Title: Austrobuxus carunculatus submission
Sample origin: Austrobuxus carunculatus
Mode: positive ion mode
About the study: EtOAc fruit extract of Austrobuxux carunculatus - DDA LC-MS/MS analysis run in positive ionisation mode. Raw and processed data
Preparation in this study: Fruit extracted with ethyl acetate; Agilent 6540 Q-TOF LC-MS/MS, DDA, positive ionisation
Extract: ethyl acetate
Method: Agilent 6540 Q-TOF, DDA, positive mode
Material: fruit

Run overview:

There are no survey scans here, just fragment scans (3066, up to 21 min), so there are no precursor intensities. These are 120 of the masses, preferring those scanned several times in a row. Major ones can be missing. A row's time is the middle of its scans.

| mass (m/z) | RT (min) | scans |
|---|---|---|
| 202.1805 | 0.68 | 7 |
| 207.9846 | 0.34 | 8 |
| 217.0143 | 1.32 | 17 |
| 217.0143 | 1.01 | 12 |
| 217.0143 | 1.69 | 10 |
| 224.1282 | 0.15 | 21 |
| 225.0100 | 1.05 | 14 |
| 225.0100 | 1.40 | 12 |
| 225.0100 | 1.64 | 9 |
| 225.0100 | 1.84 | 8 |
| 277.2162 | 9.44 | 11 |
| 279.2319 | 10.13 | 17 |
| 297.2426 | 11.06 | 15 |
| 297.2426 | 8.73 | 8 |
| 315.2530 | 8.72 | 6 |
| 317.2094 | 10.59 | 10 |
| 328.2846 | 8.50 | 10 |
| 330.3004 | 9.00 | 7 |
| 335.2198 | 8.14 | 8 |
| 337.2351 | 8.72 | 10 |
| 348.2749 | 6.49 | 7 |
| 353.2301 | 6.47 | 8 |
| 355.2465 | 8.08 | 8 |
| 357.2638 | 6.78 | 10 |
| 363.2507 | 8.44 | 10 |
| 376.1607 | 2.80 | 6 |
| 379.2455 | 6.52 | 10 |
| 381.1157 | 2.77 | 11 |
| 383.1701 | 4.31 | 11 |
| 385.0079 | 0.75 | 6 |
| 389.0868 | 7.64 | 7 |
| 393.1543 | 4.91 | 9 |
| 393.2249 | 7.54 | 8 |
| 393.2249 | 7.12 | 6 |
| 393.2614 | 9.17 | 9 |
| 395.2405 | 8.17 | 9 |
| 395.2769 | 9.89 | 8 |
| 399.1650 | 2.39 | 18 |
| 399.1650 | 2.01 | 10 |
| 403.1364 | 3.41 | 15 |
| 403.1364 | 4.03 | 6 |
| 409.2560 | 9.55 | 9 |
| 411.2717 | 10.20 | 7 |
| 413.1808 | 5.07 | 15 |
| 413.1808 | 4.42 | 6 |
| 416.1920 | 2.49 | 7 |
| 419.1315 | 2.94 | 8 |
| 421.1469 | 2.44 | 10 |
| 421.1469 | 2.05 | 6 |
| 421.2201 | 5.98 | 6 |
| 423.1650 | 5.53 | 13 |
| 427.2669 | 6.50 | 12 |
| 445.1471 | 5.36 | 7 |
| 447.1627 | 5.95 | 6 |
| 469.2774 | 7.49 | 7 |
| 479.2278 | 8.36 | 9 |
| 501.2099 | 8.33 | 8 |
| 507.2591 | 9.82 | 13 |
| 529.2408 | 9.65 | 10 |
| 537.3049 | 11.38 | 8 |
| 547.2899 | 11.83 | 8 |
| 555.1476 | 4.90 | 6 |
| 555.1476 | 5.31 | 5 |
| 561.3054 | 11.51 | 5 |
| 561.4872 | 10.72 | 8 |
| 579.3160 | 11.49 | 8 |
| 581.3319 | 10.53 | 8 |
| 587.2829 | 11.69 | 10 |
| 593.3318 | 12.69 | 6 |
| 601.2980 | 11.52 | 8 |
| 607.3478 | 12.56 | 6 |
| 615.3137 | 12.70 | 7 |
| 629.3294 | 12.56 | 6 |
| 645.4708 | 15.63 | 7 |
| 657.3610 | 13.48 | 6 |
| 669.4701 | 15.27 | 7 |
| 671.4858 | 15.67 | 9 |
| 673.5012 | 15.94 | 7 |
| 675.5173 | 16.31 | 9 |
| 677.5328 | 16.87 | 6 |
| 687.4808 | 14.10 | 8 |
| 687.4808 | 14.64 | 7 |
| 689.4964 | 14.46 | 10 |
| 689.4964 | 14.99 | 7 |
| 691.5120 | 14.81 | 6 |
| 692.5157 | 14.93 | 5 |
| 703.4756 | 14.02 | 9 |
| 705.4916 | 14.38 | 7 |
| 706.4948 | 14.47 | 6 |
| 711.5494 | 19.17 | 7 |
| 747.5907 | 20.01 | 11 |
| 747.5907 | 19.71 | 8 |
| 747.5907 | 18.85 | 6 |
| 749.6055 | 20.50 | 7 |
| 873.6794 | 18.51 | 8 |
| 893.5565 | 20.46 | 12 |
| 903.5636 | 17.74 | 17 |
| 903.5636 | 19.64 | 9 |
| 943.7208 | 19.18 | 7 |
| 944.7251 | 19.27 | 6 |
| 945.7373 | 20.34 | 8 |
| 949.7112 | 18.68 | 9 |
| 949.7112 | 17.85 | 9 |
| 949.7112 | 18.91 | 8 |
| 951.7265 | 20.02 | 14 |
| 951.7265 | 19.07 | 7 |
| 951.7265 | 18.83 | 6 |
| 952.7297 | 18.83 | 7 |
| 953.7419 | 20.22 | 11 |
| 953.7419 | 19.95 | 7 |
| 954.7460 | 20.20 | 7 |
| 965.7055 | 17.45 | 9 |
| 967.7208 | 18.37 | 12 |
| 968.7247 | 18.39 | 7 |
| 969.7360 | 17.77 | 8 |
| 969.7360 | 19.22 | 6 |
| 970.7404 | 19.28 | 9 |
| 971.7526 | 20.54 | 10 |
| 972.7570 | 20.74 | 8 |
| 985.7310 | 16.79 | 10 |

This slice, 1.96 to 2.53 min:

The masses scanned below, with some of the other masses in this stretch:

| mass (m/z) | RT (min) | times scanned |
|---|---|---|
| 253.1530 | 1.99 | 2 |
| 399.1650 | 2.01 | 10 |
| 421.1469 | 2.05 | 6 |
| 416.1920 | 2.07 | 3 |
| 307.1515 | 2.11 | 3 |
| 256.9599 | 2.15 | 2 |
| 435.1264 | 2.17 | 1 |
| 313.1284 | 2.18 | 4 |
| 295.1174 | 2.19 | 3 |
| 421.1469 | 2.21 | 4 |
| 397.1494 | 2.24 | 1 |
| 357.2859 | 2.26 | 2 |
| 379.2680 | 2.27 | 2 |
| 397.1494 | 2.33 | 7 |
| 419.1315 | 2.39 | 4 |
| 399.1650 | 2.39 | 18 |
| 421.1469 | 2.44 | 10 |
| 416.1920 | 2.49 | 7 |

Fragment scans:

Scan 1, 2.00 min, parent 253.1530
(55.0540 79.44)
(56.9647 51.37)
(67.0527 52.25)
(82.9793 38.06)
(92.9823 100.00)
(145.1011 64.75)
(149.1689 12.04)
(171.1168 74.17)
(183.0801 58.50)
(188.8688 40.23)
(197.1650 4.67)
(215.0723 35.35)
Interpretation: By mass alone: 145.1011 C11H13+, 55.0540 C4H7+. No confident formula. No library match.

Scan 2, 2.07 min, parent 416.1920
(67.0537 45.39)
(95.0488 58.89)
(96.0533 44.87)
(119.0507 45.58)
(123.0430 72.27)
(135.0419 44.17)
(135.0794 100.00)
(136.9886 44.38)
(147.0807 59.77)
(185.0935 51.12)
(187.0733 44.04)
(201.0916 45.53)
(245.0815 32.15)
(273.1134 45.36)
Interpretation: Ion formula probably C19H30NO9+. This ion alone may not settle the call. Confidence 0.69.
Fragment ions: 67.0537: C5H7+ | 95.0488: C6H7O+ | 123.0430: C7H7O2+ | 135.0794: C9H11O+ | 147.0807: C10H11O+ | 201.0916: C13H13O2+

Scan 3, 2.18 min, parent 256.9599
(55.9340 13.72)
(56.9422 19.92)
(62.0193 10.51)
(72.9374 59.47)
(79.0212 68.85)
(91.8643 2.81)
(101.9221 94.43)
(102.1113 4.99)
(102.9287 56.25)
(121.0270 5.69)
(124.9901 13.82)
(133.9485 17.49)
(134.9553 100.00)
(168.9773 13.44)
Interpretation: Reads as inorganic or metal-containing ion. Confidence 0.80.

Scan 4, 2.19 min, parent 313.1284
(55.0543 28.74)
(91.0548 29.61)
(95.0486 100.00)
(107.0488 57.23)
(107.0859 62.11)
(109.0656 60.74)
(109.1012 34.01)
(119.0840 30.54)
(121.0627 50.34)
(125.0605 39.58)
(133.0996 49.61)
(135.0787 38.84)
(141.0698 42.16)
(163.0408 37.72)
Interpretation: Likely formula C15H20O7 ([M+H]+, ion C15H21O7+). Confidence 0.77.
Fragment ions: 55.0543: C4H7+ | 91.0548: C7H7+ | 95.0486: C6H7O+ | 107.0488: C7H7O+ | 107.0859: C8H11+ | 109.0656: C7H9O+ | 109.1012: C8H13+ | 125.0605: C7H9O2+ loss of C8H12O5 | 141.0698: C11H9+

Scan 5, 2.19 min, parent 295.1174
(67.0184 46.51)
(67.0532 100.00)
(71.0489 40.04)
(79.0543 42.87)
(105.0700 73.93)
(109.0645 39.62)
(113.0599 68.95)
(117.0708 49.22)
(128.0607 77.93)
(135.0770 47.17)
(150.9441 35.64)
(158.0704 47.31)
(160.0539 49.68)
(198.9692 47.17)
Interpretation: Likely formula C15H18O6 ([M+H]+, ion C15H19O6+).

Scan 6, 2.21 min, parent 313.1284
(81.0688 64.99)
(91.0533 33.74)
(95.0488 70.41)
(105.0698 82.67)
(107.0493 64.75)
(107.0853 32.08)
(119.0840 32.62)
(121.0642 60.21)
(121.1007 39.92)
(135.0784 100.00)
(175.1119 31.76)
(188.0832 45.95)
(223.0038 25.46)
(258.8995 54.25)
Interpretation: Ion formula probably C15H21O7+. Confidence 0.84.
Fragment ions: 91.0533: C7H7+ | 95.0488: C6H7O+ | 105.0698: C8H9+ | 107.0493: C7H7O+ | 107.0853: C8H11+ | 121.0642: C8H9O+ loss of C7H12O6 | 121.1007: C9H13+ loss of C6H8O7 | 175.1119: C12H15O+ loss of C3H6O6 | 188.0832: C12H12O2+•

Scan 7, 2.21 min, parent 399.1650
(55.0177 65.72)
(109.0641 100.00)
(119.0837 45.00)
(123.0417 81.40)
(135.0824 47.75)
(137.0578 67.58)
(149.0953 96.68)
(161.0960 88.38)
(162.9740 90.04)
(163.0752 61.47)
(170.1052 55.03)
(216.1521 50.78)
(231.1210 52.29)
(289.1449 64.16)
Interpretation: Ion formula probably C19H27O9+.

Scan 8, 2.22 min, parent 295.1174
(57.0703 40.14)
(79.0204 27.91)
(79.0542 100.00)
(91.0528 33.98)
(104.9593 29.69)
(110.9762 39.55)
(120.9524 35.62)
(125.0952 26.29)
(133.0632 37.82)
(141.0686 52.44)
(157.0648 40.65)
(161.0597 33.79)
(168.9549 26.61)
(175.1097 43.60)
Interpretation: Likely formula C15H18O6 ([M+H]+, ion C15H19O6+).

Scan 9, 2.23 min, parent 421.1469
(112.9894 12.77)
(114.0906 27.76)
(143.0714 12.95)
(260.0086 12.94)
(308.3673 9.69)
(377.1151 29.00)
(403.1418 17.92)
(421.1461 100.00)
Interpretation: Ion formula probably C19H26NaO9+. This ion alone may not settle the call.

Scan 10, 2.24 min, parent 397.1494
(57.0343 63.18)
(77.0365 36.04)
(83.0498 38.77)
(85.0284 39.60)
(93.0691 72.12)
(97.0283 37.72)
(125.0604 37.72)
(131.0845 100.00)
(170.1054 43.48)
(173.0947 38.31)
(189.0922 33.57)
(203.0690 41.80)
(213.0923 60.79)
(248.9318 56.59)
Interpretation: Composition C19H25O9+; not identified further. This scan alone may not settle the call.

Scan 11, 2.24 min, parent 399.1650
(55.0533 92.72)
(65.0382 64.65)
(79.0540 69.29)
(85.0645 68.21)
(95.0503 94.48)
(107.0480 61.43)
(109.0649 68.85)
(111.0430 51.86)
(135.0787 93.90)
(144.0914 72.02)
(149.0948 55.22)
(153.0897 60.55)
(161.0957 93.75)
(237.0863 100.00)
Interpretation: Ion formula probably C19H27O9+. This scan alone may not settle the call.

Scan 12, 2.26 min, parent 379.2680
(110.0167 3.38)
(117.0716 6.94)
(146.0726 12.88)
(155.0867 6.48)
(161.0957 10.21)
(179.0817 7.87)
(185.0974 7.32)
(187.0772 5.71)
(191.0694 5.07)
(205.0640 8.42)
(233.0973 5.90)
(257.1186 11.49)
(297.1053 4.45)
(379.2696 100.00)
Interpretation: Composition C18H36N4NaO3+; not identified further. This ion alone may not settle the call.

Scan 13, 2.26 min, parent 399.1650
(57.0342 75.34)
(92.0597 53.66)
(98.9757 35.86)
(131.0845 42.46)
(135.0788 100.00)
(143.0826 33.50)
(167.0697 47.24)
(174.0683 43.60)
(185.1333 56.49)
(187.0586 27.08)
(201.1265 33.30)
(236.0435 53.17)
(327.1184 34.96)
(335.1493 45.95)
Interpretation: Ion formula probably C19H27O9+. This scan alone may not settle the call.

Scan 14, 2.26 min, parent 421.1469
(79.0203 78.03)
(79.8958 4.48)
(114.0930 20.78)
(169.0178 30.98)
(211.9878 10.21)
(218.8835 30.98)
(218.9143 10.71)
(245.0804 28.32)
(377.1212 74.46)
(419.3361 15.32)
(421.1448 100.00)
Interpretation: Ion formula probably C19H26NaO9+. This ion alone may not settle the call.

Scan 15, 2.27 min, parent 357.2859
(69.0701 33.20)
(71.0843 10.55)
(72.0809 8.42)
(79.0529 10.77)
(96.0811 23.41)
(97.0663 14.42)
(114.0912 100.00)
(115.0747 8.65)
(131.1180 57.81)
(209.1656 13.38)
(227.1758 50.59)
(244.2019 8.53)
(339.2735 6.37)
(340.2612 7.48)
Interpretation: Likely formula C18H36N4O3 ([M+H]+, ion C18H37N4O3+). Confidence 0.94.
Ranked candidates for C18H36N4O3 [M+H]+: NCCCCCC(=O)NCCCCCC(=O)NCCCCCC(N)=O (in silico) 0.21 | other 0.79
Fragment ions: 69.0701: C5H9+ | 72.0809: C4H10N+ | 96.0811: C6H10N+ | 114.0912: C6H12NO+ | 115.0747: C6H11O2+ | 131.1180: C6H15N2O+ | 227.1758: C12H23N2O2+ loss of C6H14N2O | 244.2019: C12H26N3O2+ loss of C6H11NO

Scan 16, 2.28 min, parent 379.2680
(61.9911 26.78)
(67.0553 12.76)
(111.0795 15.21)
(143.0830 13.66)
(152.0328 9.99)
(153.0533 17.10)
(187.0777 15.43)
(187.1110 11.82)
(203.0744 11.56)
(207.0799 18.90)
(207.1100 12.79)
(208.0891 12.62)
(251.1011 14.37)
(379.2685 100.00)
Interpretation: Comes out with scan 15, and the two masses fit one molecule, C18H36N4O3, as [M+H]+ there and [M+Na]+ here. That would make the ion C18H36N4NaO3+.

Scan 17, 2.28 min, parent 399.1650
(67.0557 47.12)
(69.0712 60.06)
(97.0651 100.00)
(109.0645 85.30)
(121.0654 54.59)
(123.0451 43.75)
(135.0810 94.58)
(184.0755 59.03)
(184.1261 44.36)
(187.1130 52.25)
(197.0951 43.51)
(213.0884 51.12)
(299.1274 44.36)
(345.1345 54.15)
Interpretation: By mass alone: 109.0645 C7H9O+, 97.0651 C6H9O+. No confident formula. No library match.

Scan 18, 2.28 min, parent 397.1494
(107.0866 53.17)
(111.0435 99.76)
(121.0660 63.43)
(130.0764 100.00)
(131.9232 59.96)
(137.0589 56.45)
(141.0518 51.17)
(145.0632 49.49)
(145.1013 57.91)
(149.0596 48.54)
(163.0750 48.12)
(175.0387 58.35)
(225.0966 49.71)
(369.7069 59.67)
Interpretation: Likely formula C19H24O9 ([M+H]+, ion C19H25O9+).

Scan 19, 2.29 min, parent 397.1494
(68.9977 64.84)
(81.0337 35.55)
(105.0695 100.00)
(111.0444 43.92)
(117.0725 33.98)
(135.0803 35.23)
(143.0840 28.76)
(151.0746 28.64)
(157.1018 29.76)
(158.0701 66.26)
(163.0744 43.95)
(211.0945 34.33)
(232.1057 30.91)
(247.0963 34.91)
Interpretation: Likely formula C19H24O9 ([M+H]+, ion C19H25O9+). Confidence 0.70.
Fragment ions: 68.9977: C3HO2+ | 81.0337: C5H5O+ | 105.0695: C8H9+ | 111.0444: C6H7O2+ | 135.0803: C9H11O+ | 151.0746: C9H11O2+ | 157.1018: C12H13+ | 163.0744: C10H11O2+ | 247.0963: C14H15O4+ loss of C5H10O5

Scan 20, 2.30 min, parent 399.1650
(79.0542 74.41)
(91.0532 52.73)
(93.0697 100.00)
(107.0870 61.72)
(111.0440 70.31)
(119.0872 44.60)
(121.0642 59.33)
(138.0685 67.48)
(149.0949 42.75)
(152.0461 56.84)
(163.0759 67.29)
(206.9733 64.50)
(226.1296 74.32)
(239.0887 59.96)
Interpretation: Likely formula C19H26O9 ([M+H]+, ion C19H27O9+).

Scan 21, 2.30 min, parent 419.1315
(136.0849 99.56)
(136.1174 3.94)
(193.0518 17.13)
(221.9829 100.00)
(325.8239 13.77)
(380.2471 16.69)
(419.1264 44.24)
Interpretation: Composition C19H24NaO9+; not identified further. This ion alone may not settle the call. Some main peaks are unassigned, so the spectrum may be mixed.

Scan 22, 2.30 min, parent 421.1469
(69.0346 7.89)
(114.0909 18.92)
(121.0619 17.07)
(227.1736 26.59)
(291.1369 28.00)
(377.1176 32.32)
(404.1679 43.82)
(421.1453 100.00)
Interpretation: Elutes with scan 20, and the two masses fit one molecule, C19H26O9, as [M+H]+ there and [M+Na]+ here. The ion is then C19H26NaO9+.

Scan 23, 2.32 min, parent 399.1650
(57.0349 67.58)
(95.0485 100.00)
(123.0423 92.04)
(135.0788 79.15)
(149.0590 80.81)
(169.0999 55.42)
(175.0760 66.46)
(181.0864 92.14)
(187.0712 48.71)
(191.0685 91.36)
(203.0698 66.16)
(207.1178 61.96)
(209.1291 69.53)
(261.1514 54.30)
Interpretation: Ion formula probably C19H27O9+. This scan alone may not settle the call.

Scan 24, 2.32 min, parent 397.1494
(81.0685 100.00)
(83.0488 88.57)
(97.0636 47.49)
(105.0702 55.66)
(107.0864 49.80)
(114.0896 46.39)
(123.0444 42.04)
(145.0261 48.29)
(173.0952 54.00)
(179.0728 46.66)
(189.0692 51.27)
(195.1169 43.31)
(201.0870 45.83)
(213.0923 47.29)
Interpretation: Ion formula probably C19H25O9+. Confidence 0.83.
Fragment ions: 83.0488: C5H7O+ | 105.0702: C8H9+ | 107.0864: C8H11+ | 123.0444: C7H7O2+ | 173.0952: C12H13O+ | 189.0692: C15H9+ | 195.1169: C15H15+

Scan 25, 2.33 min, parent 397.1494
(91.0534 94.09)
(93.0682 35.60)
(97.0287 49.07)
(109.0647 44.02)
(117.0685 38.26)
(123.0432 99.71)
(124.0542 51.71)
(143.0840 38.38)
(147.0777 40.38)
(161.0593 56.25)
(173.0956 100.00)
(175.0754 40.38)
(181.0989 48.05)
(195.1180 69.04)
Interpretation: Likely formula C19H24O9 ([M+H]+, ion C19H25O9+). Confidence 0.80.
Ranked candidates for C19H24O9 [M+H]+: CC(=O)OCC12C(C=C(C)C(=O)C1O)OC1C(O)C(OC(C)=O)C2(C)C12CO2 0.20 | other 0.80
Fragment ions: 91.0534: C7H7+ | 97.0287: C5H5O2+ | 109.0647: C7H9O+ | 123.0432: C7H7O2+ | 161.0593: C10H9O2+ | 173.0956: C12H13O+ | 175.0754: C11H11O2+

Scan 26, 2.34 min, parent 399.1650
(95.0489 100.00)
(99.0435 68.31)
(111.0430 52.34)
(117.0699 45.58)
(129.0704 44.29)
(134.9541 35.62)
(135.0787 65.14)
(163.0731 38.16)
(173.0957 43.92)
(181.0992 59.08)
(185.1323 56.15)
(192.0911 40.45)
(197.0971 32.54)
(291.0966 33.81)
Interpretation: Ion formula probably C19H27O9+. This scan alone may not settle the call. Confidence 0.70.
Fragment ions: 95.0489: C6H7O+ | 99.0435: C5H7O2+ | 111.0430: C6H7O2+ | 117.0699: C9H9+ | 129.0704: C10H9+ | 173.0957: C12H13O+ | 185.1323: C14H17+

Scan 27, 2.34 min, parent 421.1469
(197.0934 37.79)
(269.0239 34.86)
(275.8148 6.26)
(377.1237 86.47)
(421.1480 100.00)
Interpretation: Elutes with scan 20, and together they fit one molecule, C19H26O9, as [M+H]+ there and [M+Na]+ here. So this ion is probably C19H26NaO9+.

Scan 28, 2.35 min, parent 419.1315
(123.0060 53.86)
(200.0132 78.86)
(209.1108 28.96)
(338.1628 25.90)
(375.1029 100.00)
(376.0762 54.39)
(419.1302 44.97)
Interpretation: Ion formula probably C19H24NaO9+. This ion alone may not settle the call.

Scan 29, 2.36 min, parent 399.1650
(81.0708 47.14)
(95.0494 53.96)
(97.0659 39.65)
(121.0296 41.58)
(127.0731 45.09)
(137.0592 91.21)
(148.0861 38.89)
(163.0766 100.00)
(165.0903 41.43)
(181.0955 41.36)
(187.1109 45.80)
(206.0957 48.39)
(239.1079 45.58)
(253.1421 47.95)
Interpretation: Ion formula probably C19H27O9+. This scan alone may not settle the call.

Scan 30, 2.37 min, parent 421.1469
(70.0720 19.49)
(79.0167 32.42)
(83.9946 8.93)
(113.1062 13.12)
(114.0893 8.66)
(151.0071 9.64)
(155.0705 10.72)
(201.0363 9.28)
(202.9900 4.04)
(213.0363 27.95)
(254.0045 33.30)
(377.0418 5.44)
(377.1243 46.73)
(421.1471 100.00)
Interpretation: Comes out with scan 20, and together they fit one molecule, C19H26O9, as [M+H]+ there and [M+Na]+ here. The ion is then C19H26NaO9+.

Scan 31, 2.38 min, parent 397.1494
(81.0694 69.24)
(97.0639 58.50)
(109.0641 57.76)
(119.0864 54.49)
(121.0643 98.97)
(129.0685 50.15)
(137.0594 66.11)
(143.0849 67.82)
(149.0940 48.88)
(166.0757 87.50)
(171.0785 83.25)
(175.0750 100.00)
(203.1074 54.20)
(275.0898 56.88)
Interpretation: Composition C19H25O9+; not identified further. Confidence 0.96.
Fragment ions: 81.0694: C6H9+ | 97.0639: C6H9O+ | 109.0641: C7H9O+ | 121.0643: C8H9O+ | 137.0594: C8H9O2+ | 143.0849: C11H11+ | 175.0750: C11H11O2+

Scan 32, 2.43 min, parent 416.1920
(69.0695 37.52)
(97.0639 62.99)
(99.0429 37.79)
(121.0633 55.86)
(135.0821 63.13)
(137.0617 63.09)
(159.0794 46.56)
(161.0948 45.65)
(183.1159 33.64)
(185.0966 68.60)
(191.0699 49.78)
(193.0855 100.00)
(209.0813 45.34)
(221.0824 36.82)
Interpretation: Ion formula probably C19H30NO9+. This ion alone may not settle the call.

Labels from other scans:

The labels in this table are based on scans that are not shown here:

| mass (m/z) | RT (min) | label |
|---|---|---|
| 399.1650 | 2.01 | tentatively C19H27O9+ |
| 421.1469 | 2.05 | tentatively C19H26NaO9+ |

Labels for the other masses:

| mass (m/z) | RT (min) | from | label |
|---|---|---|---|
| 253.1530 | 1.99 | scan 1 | no label |
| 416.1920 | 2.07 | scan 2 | tentatively C19H30NO9+ |
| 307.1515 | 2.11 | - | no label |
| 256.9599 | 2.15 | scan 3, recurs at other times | probably an inorganic or metal-containing ion (perhaps background, or a peak's tail) |
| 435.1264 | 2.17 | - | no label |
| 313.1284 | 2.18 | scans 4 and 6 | probably C15H20O7 [M+H]+ |
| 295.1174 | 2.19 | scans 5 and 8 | probably C15H18O6 [M+H]+ |
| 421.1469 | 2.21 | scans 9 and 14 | tentatively C19H26NaO9+ |
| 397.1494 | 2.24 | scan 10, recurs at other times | probably C19H25O9+ (perhaps background, or a peak's tail) |
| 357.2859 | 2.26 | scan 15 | probably C18H36N4O3 [M+H]+ |
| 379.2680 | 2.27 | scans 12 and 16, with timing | probably [M+Na]+ of the molecule that gives 357.2859 (C18H36N4O3) |
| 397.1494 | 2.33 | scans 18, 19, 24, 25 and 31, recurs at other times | probably C19H24O9 [M+H]+ (perhaps background, or a peak's tail) |
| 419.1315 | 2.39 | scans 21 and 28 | probably C19H24NaO9+ (the spectrum may be mixed) |
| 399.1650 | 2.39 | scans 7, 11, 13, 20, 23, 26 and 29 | probably C19H26O9 [M+H]+ |
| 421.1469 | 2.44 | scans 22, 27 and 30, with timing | probably [M+Na]+ of the molecule that gives 399.1650 (C19H26O9) |
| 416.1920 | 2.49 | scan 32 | tentatively C19H30NO9+ |

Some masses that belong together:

- At 2.26 min, 2 masses probably come from one molecule, C18H36N4O3: 357.2859 [M+H]+ and 379.2680 [M+Na]+.
- At 2.39 min, 2 masses probably come from one molecule, C19H26O9: 399.1650 [M+H]+ and 421.1469 [M+Na]+.